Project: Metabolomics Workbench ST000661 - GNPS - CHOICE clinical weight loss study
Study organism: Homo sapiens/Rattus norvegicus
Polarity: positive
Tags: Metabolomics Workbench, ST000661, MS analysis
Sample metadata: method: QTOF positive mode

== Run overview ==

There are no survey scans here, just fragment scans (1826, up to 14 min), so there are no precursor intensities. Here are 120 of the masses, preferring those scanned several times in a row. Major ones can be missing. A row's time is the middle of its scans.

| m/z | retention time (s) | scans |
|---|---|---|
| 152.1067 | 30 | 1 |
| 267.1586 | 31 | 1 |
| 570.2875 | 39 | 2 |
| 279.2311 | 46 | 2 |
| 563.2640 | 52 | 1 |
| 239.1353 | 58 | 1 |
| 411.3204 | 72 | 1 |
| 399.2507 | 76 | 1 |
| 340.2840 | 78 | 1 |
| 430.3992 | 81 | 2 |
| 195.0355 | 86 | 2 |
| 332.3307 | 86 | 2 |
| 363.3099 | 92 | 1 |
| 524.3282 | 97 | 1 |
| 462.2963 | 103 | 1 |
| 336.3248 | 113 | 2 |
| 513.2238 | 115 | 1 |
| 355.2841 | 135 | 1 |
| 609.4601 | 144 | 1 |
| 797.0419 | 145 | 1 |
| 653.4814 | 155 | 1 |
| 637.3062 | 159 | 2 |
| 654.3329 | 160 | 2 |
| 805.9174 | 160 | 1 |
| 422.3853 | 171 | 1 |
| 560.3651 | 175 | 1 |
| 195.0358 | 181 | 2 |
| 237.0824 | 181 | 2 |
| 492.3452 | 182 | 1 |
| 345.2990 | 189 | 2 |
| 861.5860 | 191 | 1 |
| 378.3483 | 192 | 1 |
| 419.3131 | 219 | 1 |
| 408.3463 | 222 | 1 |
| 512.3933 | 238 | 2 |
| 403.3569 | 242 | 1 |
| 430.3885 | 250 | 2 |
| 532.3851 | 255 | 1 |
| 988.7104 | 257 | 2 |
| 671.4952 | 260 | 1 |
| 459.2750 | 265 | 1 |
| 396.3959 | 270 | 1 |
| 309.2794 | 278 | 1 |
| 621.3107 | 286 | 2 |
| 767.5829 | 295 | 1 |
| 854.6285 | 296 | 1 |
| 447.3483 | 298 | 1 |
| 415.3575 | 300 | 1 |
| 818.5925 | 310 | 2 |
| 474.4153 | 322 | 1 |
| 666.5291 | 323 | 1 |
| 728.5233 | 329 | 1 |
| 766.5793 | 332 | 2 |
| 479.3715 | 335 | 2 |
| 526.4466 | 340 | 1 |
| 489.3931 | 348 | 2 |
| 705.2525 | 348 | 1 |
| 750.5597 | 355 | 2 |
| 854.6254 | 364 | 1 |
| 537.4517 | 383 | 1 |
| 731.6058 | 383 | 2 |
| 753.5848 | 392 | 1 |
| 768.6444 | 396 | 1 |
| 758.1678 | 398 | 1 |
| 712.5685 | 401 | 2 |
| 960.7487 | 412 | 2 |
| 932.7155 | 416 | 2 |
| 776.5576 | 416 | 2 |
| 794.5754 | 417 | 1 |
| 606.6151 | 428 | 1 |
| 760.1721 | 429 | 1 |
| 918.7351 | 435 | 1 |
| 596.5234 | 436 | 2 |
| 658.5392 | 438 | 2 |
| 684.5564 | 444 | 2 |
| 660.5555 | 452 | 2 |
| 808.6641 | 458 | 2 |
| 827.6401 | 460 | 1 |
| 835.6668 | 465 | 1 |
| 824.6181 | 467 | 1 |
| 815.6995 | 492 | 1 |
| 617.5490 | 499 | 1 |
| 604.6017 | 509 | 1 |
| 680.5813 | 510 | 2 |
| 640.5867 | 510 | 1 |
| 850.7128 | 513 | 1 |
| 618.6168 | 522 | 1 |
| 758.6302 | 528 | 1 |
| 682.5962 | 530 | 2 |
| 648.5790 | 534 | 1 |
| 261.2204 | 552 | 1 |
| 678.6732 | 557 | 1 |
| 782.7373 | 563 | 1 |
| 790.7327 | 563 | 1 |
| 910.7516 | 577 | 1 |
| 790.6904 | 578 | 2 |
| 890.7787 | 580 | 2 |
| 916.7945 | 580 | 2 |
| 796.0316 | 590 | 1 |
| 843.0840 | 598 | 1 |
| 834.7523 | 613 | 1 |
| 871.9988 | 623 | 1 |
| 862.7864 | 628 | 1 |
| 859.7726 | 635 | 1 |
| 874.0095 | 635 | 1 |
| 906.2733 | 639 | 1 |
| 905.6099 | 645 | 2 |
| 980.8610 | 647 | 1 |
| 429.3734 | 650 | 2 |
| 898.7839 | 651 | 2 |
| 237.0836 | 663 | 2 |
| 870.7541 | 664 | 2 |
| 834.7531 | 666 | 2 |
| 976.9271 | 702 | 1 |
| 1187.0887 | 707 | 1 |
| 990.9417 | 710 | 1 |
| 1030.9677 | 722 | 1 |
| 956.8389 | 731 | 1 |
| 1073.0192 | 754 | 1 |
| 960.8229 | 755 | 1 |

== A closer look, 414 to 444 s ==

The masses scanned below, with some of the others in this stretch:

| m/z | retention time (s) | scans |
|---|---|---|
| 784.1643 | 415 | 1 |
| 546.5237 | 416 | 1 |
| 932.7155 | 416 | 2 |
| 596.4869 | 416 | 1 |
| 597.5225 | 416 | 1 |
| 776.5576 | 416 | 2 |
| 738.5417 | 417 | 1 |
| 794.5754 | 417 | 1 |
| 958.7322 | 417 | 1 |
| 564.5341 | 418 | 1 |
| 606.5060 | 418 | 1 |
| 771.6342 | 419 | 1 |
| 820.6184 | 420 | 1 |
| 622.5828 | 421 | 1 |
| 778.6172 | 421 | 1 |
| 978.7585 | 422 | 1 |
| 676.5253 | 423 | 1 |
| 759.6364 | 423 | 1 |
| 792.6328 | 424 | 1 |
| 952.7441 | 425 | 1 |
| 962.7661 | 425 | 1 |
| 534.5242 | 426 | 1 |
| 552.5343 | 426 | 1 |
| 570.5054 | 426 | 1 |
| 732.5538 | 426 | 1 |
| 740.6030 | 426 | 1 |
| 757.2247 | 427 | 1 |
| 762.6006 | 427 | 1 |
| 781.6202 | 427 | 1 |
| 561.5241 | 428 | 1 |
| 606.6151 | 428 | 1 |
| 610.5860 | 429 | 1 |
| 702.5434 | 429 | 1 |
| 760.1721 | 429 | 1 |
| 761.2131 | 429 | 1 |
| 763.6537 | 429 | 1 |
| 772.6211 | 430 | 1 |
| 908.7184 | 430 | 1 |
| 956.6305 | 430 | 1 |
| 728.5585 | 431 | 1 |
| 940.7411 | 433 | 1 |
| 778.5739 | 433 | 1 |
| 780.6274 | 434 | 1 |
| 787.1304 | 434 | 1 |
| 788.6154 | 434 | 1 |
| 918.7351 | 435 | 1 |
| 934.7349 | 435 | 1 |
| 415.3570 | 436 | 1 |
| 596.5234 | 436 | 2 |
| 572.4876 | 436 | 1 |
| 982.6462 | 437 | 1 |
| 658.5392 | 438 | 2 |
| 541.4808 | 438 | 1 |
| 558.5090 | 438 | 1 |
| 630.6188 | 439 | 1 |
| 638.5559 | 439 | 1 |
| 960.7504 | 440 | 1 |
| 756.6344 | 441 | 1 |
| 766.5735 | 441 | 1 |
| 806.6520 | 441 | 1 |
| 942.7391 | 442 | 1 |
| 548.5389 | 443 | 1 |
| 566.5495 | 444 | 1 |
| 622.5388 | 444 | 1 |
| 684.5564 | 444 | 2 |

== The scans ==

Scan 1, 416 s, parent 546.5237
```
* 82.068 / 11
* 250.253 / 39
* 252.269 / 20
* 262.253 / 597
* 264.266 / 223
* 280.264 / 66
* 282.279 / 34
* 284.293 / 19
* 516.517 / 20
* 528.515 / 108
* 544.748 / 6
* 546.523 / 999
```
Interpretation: Ion formula C36H68NO2+; adduct and structure open. Estimated probability 1.00. Likely class: Fatty Acyls.
Annotated peaks: 546.523 precursor | 528.515 C36H66NO+ (loss of H2O) | 282.279 C18H36NO+ | 280.264 C18H34NO+ | 262.253 C18H32N+ | 250.253 C17H32N+

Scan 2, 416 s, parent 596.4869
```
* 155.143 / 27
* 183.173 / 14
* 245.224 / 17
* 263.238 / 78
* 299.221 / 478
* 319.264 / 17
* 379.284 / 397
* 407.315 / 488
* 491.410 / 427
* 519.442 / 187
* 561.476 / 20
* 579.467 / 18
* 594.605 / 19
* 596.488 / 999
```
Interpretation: triacylglycerol; TG 32:2; C35H62O6; [M+NH4]+. Only the total of carbons and double bonds is known.
Annotated peaks: 596.488 precursor | 519.442 C33H59O4+ (loss of C2H7NO2) | 491.410 C31H55O4+ | 407.315 C25H43O4+ | 379.284 C23H39O4+ | 299.221 C17H31O4+ | 263.238 C18H31O+ | 155.143 C10H19O+

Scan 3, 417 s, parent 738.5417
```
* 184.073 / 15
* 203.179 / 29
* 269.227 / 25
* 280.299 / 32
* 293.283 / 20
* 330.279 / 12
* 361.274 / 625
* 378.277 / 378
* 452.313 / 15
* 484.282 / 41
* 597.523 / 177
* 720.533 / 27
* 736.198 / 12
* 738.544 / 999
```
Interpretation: C42H77NO7P+; most likely C42H76NO7P as [M+H]+. No structure assigned. Estimated probability 0.99. Likely class: Glycerophospholipids.
Annotated peaks: 738.544 precursor | 720.533 C42H75NO6P+ (loss of H2O) | 597.523 C40H69O3+ | 484.282 C25H43NO6P+ | 378.277 C19H41NO4P+ | 361.274 C23H37O3+ | 280.299 C19H38N+ | 203.179 C15H23+

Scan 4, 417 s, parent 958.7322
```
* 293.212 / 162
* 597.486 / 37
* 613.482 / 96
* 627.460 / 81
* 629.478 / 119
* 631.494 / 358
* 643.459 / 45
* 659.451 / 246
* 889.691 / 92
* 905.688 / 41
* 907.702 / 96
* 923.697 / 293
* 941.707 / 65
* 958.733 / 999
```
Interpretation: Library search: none. Formula: undetermined. Losses from the precursor: NH3 to 941.707, H2O + NH3 to 923.697.

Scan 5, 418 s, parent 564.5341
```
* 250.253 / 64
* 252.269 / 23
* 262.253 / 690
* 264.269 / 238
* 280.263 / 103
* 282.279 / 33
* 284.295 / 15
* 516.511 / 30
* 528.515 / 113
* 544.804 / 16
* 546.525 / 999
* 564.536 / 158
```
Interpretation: A weak lead: Cer 36:2;O2, C36H69NO3, [M+H]+. Estimated probability 0.58.
Annotated peaks: 564.536 precursor | 546.525 C36H68NO2+ (loss of H2O) | 528.515 C36H66NO+ (loss of 2 H2O) | 280.263 C18H34NO+ | 264.269 C18H34N+ | 262.253 C18H32N+ | 250.253 C17H32N+

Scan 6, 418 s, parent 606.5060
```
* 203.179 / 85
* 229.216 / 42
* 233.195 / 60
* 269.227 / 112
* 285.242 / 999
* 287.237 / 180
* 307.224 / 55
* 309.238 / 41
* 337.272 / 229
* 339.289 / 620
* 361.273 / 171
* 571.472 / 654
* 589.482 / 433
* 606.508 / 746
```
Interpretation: Fragments are those of a diacylglycerol. Mass fits DG 34:4, C37H64O5, as [M+NH4]+. Only the total of carbons and double bonds is known.
Annotated peaks: 606.508 precursor | 589.482 C37H65O5+ (loss of NH3) | 571.472 C37H63O4+ (loss of H2O + NH3) | 361.273 C23H37O3+ | 339.289 C21H39O3+ | 337.272 C21H37O3+ | 287.237 C20H31O+ | 285.242 C17H33O3+ | 269.227 C20H29+ | 229.216 C14H29O2+ | 203.179 C15H23+

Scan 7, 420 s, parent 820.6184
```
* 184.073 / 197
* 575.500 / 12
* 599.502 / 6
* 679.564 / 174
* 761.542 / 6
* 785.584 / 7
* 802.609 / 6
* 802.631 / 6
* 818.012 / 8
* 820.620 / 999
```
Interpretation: C48H87NO7P+; most likely C48H86NO7P as [M+H]+. No structure assigned. Estimated probability 0.80.
Annotated peaks: 820.620 precursor | 575.500 C37H67O4+ | 184.073 C5H15NO4P+

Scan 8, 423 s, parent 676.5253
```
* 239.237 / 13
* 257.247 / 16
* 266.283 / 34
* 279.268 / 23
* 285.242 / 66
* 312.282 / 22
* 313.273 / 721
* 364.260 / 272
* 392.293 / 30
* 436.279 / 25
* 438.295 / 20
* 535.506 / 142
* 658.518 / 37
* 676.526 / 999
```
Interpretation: [M+H]+ of C37H74NO7P. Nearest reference: PE O-32:1; the fit is partial. Only the total of carbons and double bonds is known.
Annotated peaks: 676.526 precursor | 392.293 C20H43NO4P+ | 364.260 C18H39NO4P+ | 313.273 C19H37O3+ | 285.242 C17H33O3+ | 266.283 C18H36N+ | 257.247 C16H33O2+ | 239.237 C16H31O+

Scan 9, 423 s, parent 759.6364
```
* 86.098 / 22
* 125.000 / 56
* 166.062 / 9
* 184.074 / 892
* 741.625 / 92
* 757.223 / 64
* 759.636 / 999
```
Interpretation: Level 3: SM 38:1;O2 | C43H87N2O6P | [M+H]+.
Annotated peaks: 759.636 precursor | 741.625 C43H86N2O5P+ (loss of H2O) | 184.074 C5H15NO4P+ | 125.000 C2H6O4P+

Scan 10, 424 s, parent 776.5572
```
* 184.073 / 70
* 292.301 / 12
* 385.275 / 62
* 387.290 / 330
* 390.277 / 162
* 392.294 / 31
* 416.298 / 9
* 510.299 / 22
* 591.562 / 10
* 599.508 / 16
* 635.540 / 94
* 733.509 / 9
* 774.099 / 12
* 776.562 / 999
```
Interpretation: Ion formula C45H79NO7P+; adduct and structure open. Estimated probability 1.00. Likely class: Glycerophospholipids.
Annotated peaks: 776.562 precursor | 635.540 C43H71O3+ | 510.299 C27H45NO6P+ | 387.290 C25H39O3+ | 385.275 C25H37O3+ | 184.073 C5H15NO4P+

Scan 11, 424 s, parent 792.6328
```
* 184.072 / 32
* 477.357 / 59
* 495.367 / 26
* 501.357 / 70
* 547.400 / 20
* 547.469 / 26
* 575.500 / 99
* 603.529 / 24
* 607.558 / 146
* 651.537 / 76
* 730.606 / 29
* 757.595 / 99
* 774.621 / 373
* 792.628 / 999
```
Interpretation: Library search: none. Formula: undetermined. Losses from the precursor: H2O to 774.621, H2O + NH3 to 757.595.

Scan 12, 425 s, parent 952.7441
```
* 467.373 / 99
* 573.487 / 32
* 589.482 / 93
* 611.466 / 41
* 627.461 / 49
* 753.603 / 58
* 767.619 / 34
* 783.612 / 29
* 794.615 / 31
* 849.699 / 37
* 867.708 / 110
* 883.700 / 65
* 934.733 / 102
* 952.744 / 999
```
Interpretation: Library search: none. Formula: undetermined. Losses from the precursor: H2O to 934.733.

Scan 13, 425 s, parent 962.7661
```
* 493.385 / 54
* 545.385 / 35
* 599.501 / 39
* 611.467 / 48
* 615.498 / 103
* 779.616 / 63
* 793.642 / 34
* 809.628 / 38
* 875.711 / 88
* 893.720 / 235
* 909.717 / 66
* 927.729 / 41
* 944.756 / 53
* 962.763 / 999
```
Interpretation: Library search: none. Formula: undetermined. Losses from the precursor: H2O to 944.756, H2O + NH3 to 927.729.

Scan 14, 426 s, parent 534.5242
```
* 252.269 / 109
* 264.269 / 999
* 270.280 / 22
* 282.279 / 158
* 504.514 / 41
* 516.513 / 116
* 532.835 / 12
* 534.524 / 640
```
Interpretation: Ion formula C35H68NO2+; adduct and structure open. Estimated probability 1.00.
Annotated peaks: 534.524 precursor | 516.513 C35H66NO+ (loss of H2O) | 504.514 C34H66NO+ (loss of CH2O) | 282.279 C18H36NO+ | 264.269 C18H34N+ | 252.269 C17H34N+

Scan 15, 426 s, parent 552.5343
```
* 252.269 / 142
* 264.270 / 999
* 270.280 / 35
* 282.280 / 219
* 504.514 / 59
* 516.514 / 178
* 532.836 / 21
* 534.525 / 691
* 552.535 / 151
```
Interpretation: Fragments are those of a ceramide. Mass fits Cer 18:1;O2/17:0, C35H69NO3, as [M+H]+. Double-bond positions are not determined.
Annotated peaks: 552.535 precursor | 534.525 C35H68NO2+ (loss of H2O) | 516.514 C35H66NO+ (loss of 2 H2O) | 504.514 C34H66NO+ (loss of CH4O2) | 282.280 C18H36NO+ | 264.270 C18H34N+ | 252.269 C17H34N+

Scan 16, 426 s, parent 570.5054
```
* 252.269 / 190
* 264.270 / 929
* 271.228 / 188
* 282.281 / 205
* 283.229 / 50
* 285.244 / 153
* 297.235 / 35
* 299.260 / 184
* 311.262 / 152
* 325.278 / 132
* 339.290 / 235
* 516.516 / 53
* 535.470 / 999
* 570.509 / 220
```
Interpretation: Ion formula C34H68NO5+; adduct and structure open. Estimated probability 1.00.
Annotated peaks: 570.509 precursor | 535.470 C34H63O4+ (loss of H2O + NH3) | 339.290 C21H39O3+ | 311.262 C22H33N+• | 299.260 C18H35O3+ | 285.244 C17H33O3+ | 283.229 C17H31O3+ | 282.281 C18H36NO+ | 271.228 C16H31O3+ | 264.270 C18H34N+ | 252.269 C17H34N+

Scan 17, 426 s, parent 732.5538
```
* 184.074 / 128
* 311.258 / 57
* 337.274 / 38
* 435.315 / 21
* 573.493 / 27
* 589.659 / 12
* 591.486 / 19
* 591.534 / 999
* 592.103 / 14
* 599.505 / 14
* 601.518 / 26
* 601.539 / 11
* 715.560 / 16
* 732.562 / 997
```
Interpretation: Formula only (level 4): ion C40H79NO8P+; adduct uncertain.
Annotated peaks: 732.562 precursor | 591.534 C38H71O4+ | 311.258 C19H35O3+ | 184.074 C5H15NO4P+

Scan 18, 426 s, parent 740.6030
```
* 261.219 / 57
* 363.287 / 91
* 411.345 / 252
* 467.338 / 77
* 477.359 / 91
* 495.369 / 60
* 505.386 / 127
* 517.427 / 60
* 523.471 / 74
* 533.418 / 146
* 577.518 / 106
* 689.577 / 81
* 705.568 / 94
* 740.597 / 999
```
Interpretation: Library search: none. Formula: undetermined. Losses from the precursor: H2O + NH3 to 705.568.

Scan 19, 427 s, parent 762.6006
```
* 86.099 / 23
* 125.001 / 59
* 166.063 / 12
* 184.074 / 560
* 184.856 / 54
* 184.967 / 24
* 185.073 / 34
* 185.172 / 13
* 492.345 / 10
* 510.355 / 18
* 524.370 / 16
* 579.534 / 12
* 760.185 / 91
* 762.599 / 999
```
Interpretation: Fragments are those of a phosphatidylcholine. Mass fits PC 34:0, C42H84NO8P, as [M+H]+. Only the total of carbons and double bonds is known.
Annotated peaks: 762.599 precursor | 184.074 C5H15NO4P+ | 125.001 C2H6O4P+

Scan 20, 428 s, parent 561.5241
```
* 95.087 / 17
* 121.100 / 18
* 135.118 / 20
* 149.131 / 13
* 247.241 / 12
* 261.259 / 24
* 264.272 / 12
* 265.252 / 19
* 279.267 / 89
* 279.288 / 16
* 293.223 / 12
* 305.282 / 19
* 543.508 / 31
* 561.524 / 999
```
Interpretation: Best ion formula, uncertain: C37H69O3+. Estimated probability 0.54.
Annotated peaks: 561.524 precursor | 305.282 C21H37O+ | 279.267 C19H35O+ | 265.252 C18H33O+ | 261.259 C19H33+ | 247.241 C18H31+ | 135.118 C10H15+ | 95.087 C7H11+

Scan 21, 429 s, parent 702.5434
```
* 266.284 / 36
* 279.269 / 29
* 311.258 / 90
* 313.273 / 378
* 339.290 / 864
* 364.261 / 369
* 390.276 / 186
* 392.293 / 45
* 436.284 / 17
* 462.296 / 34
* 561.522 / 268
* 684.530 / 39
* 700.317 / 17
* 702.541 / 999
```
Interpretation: C39H77NO7P+; most likely C39H76NO7P as [M+H]+. No structure assigned. Estimated probability 1.00.
Annotated peaks: 702.541 precursor | 684.530 C39H75NO6P+ (loss of H2O) | 561.522 C37H69O3+ | 392.293 C20H43NO4P+ | 390.276 C20H41NO4P+ | 364.261 C18H39NO4P+ | 339.290 C21H39O3+ | 313.273 C19H37O3+ | 311.258 C19H35O3+ | 266.284 C18H36N+

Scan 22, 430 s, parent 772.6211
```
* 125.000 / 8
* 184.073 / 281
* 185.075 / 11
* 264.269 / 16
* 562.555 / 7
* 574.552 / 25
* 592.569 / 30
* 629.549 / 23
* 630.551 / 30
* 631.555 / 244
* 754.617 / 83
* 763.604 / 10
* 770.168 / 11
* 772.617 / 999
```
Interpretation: Lipid: PC O-36:2 (C44H86NO7P, [M+H]+). Sum composition; the individual chains are not resolved.
Annotated peaks: 772.617 precursor | 629.549 C41H73O4+ | 592.569 C38H74NO3+ | 264.269 C18H34N+ | 184.073 C5H15NO4P+

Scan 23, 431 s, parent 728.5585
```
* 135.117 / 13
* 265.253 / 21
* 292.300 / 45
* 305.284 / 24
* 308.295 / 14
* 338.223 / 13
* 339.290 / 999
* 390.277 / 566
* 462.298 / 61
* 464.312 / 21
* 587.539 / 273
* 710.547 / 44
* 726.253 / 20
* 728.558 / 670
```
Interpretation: A weak lead: PE O-36:3, C41H78NO7P, [M+H]+. Estimated probability 0.56.
Annotated peaks: 728.558 precursor | 710.547 C41H77NO6P+ (loss of H2O) | 587.539 C39H71O3+ | 462.298 C23H45NO6P+ | 339.290 C21H39O3+ | 292.300 C20H38N+

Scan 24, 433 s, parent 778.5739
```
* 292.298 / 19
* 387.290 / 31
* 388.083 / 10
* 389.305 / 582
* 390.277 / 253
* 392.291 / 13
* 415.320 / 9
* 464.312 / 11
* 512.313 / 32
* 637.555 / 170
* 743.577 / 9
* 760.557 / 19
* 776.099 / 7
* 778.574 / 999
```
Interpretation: C45H81NO7P+; most likely C45H80NO7P as [M+H]+. No structure assigned. Estimated probability 0.99.
Annotated peaks: 778.574 precursor | 637.555 C43H73O3+ | 512.313 C27H47NO6P+ | 390.277 C20H41NO4P+ | 389.305 C25H41O3+ | 387.290 C25H39O3+

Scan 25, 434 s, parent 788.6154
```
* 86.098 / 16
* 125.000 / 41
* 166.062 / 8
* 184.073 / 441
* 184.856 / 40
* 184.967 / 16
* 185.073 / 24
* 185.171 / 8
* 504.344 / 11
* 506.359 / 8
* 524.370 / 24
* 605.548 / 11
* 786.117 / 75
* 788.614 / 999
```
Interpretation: PC 36:1, C44H86NO8P, [M+H]+; phosphatidylcholine by its class-specific fragments. Only the total of carbons and double bonds is known.
Annotated peaks: 788.614 precursor | 524.370 C26H55NO7P+ | 184.073 C5H15NO4P+ | 125.000 C2H6O4P+

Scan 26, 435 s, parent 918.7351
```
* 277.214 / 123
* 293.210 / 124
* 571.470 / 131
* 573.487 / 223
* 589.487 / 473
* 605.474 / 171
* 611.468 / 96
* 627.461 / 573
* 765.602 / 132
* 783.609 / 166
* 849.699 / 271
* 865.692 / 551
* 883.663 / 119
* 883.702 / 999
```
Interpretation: Best ion formula, uncertain: C55H100NO9+.
Annotated peaks: 883.702 C55H95O8+ (loss of H2O + NH3) | 865.692 C55H93O7+ (loss of 2 H2O + NH3) | 589.487 C37H65O5+ | 573.487 C37H65O4+ | 571.470 C37H63O4+ | 293.210 C18H29O3+

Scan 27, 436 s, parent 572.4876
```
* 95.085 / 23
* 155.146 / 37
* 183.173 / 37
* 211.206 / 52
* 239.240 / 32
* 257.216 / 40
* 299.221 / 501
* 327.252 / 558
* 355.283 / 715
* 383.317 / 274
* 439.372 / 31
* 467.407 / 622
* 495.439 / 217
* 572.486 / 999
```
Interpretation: triacylglycerol; TG 30:0; C33H62O6; [M+NH4]+. Only the total of carbons and double bonds is known.
Annotated peaks: 572.486 precursor | 495.439 C31H59O4+ (loss of C2H7NO2) | 467.407 C29H55O4+ | 383.317 C23H43O4+ | 355.283 C21H39O4+ | 327.252 C19H35O4+ | 299.221 C17H31O4+ | 211.206 C14H27O+ | 183.173 C12H23O+

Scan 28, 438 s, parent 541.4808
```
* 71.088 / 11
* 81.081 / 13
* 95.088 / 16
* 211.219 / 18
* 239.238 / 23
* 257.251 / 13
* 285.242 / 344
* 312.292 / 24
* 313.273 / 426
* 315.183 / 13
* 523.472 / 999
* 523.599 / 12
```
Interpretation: C33H65O5+; most likely C33H64O5 as [M+H]+. No structure assigned. Estimated probability 1.00.
Annotated peaks: 523.472 C33H63O4+ (loss of H2O) | 313.273 C19H37O3+ | 285.242 C17H33O3+

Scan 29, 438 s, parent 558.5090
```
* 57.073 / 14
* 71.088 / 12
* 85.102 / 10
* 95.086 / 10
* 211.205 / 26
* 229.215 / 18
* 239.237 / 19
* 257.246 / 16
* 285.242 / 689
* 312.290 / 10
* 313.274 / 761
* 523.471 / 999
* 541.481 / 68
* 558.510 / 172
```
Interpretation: Elutes with scan 28, and together they fit one molecule, C33H64O5, as [M+H]+ there and [M+NH4]+ here. Lipid: DG 14:0_16:0 (C33H64O5, [M+NH4]+). The spectrum gives chain length, not branching or attachment site.
Annotated peaks: 558.510 precursor | 541.481 C33H65O5+ (loss of NH3) | 523.471 C33H63O4+ (loss of H2O + NH3) | 313.274 C19H37O3+ | 285.242 C17H33O3+

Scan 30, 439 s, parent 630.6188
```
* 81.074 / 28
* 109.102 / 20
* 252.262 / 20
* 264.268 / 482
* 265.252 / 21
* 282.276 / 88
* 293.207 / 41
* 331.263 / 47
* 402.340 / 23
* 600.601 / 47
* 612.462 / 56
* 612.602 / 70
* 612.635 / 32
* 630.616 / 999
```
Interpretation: [M+H-H2O]+ of Cer 18:1;O2/24:1, C42H81NO3 (rule-based lipid annotation). Double-bond positions are not determined.
Annotated peaks: 630.616 precursor | 331.263 C22H35O2+ | 265.252 C18H33O+ | 264.268 C18H34N+ | 109.102 C8H13+

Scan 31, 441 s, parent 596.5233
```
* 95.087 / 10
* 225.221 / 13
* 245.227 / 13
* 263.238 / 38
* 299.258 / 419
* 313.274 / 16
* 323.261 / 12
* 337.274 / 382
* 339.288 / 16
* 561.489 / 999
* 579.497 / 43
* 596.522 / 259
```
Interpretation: DG 15:0_18:2, C36H66O5, [M+NH4]+; diacylglycerol by its class-specific fragments. Chain lengths come from the fragments; sn-positions and double-bond positions are open.
Annotated peaks: 596.522 precursor | 579.497 C36H67O5+ (loss of NH3) | 561.489 C36H65O4+ (loss of H2O + NH3) | 337.274 C21H37O3+ | 299.258 C18H35O3+

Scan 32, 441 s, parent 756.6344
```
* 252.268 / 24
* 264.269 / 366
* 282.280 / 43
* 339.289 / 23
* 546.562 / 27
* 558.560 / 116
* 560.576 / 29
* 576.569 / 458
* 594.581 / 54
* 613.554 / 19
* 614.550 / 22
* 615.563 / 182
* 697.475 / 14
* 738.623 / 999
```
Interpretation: Level 3: HexCer 18:1;O2/20:0 | C44H85NO8 | [M+H]+. Double-bond positions are not determined.
Annotated peaks: 738.623 C44H84NO7+ (loss of H2O) | 594.581 C38H76NO3+ | 576.569 C38H74NO2+ | 558.560 C38H72NO+ | 282.280 C18H36NO+ | 264.269 C18H34N+

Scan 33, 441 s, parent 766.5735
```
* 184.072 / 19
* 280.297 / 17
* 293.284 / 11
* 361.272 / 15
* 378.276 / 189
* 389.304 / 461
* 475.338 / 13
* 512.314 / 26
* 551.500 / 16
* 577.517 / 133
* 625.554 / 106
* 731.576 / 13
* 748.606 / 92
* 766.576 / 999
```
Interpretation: Ion formula C44H81NO7P+; adduct and structure open. Estimated probability 0.99.
Annotated peaks: 766.576 precursor | 625.554 C42H73O3+ | 577.517 C37H69O4+ | 512.314 C27H47NO6P+ | 389.304 C25H41O3+ | 378.276 C19H41NO4P+

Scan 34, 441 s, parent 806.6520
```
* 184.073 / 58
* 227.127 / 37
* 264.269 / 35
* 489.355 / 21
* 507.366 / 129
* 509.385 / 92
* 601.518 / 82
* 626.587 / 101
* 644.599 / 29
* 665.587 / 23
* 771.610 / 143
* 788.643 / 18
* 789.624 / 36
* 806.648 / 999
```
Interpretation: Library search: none. Formula: undetermined. Losses from the precursor: NH3 to 789.624, H2O to 788.643, C6H10O5 to 644.599.

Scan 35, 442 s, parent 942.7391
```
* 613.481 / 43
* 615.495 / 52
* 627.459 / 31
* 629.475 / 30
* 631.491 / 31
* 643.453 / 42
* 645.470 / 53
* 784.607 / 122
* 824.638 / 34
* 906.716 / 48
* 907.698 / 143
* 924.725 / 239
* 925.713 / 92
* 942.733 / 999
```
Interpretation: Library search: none. Formula: undetermined. Losses from the precursor: NH3 to 925.713, 2 H2O to 906.716.

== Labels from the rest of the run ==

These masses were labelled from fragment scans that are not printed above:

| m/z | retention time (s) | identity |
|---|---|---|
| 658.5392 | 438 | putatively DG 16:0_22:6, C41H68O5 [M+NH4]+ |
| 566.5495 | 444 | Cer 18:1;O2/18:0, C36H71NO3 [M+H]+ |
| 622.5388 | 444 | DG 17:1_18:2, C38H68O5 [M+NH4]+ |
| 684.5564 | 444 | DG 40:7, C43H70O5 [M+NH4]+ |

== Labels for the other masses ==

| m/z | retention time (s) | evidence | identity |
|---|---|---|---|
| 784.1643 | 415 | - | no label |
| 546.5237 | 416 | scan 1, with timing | probably [M+H-H2O]+ of the molecule that gives 564.5341 (tentatively Cer 36:2;O2) |
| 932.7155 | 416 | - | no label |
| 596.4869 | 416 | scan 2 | TG 32:2, C35H62O6 [M+NH4]+ |
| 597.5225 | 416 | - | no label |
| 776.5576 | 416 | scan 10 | C45H79NO7P+ |
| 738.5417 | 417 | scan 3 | probably C42H76NO7P [M+H]+ |
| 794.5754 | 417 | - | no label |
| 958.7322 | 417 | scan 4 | no label |
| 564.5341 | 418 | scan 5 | tentatively Cer 36:2;O2, C36H69NO3 [M+H]+ |
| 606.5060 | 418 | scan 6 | DG 34:4, C37H64O5 [M+NH4]+ |
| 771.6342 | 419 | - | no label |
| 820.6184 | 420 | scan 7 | probably C48H86NO7P [M+H]+ |
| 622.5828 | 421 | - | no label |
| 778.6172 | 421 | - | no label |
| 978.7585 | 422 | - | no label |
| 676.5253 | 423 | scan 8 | tentatively PE O-32:1 or an isomer, C37H74NO7P [M+H]+ |
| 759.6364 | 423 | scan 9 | SM 38:1;O2, C43H87N2O6P [M+H]+ |
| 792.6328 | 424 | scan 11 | no label |
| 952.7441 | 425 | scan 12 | no label |
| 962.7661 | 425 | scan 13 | no label |
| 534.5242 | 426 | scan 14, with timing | probably [M+H-H2O]+ of the molecule that gives 552.5343 (Cer 18:1;O2/17:0) |
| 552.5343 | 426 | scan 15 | Cer 18:1;O2/17:0, C35H69NO3 [M+H]+ |
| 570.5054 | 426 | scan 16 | C34H68NO5+ |
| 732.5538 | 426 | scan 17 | C40H79NO8P+ |
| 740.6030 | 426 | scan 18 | no label |
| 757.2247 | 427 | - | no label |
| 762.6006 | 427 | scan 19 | PC 34:0, C42H84NO8P [M+H]+ |
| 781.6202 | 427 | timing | probably [M+Na]+ of the molecule that gives 759.6364 (SM 38:1;O2) |
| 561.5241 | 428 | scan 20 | tentatively C37H69O3+ |
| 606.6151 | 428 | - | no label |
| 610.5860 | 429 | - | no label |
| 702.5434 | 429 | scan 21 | probably C39H76NO7P [M+H]+ |
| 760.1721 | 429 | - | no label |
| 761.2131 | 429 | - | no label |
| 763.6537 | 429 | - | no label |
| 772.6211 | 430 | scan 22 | PC O-36:2, C44H86NO7P [M+H]+ |
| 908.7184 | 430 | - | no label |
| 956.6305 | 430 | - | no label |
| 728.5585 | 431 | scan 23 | tentatively PE O-36:3, C41H78NO7P [M+H]+ |
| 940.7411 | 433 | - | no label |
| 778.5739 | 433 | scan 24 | probably C45H80NO7P [M+H]+ |
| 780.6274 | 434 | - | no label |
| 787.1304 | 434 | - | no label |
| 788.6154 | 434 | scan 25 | PC 36:1, C44H86NO8P [M+H]+ |
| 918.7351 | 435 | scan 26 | tentatively C55H100NO9+ |
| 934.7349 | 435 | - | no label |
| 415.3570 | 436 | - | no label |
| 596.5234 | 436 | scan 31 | DG 15:0_18:2, C36H66O5 [M+NH4]+ |
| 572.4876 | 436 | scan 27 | TG 30:0, C33H62O6 [M+NH4]+ |
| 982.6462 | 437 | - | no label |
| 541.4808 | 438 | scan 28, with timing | probably [M+H]+ of the molecule that gives 558.5090 (DG 14:0_16:0) |
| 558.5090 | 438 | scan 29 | DG 14:0_16:0, C33H64O5 [M+NH4]+ |
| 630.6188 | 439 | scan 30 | Cer 18:1;O2/24:1, C42H81NO3 [M+H-H2O]+ |
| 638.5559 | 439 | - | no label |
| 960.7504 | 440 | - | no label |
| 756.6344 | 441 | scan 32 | HexCer 18:1;O2/20:0, C44H85NO8 [M+H]+ |
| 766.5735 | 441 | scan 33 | C44H81NO7P+ |
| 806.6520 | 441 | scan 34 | no label |
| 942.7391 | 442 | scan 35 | no label |
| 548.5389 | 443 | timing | probably [M+H-H2O]+ of the molecule that gives 566.5495 (Cer 18:1;O2/18:0) |

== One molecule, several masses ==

- At 418 s, 2 masses probably come from one molecule, tentatively Cer 36:2;O2 (C36H69NO3): 564.5341 [M+H]+ and 546.5237 [M+H-H2O]+.
- At 423 s, 2 masses probably come from one molecule, SM 38:1;O2 (C43H87N2O6P): 759.6364 [M+H]+ and 781.6202 [M+Na]+.
- At 426 s, 2 masses probably come from one molecule, Cer 18:1;O2/17:0 (C35H69NO3): 552.5343 [M+H]+ and 534.5242 [M+H-H2O]+.
- At 438 s, 2 masses probably come from one molecule, DG 14:0_16:0 (C33H64O5): 558.5090 [M+NH4]+ and 541.4808 [M+H]+.
- At 444 s, 2 masses probably come from one molecule, Cer 18:1;O2/18:0 (C36H71NO3): 566.5495 [M+H]+ and 548.5389 [M+H-H2O]+.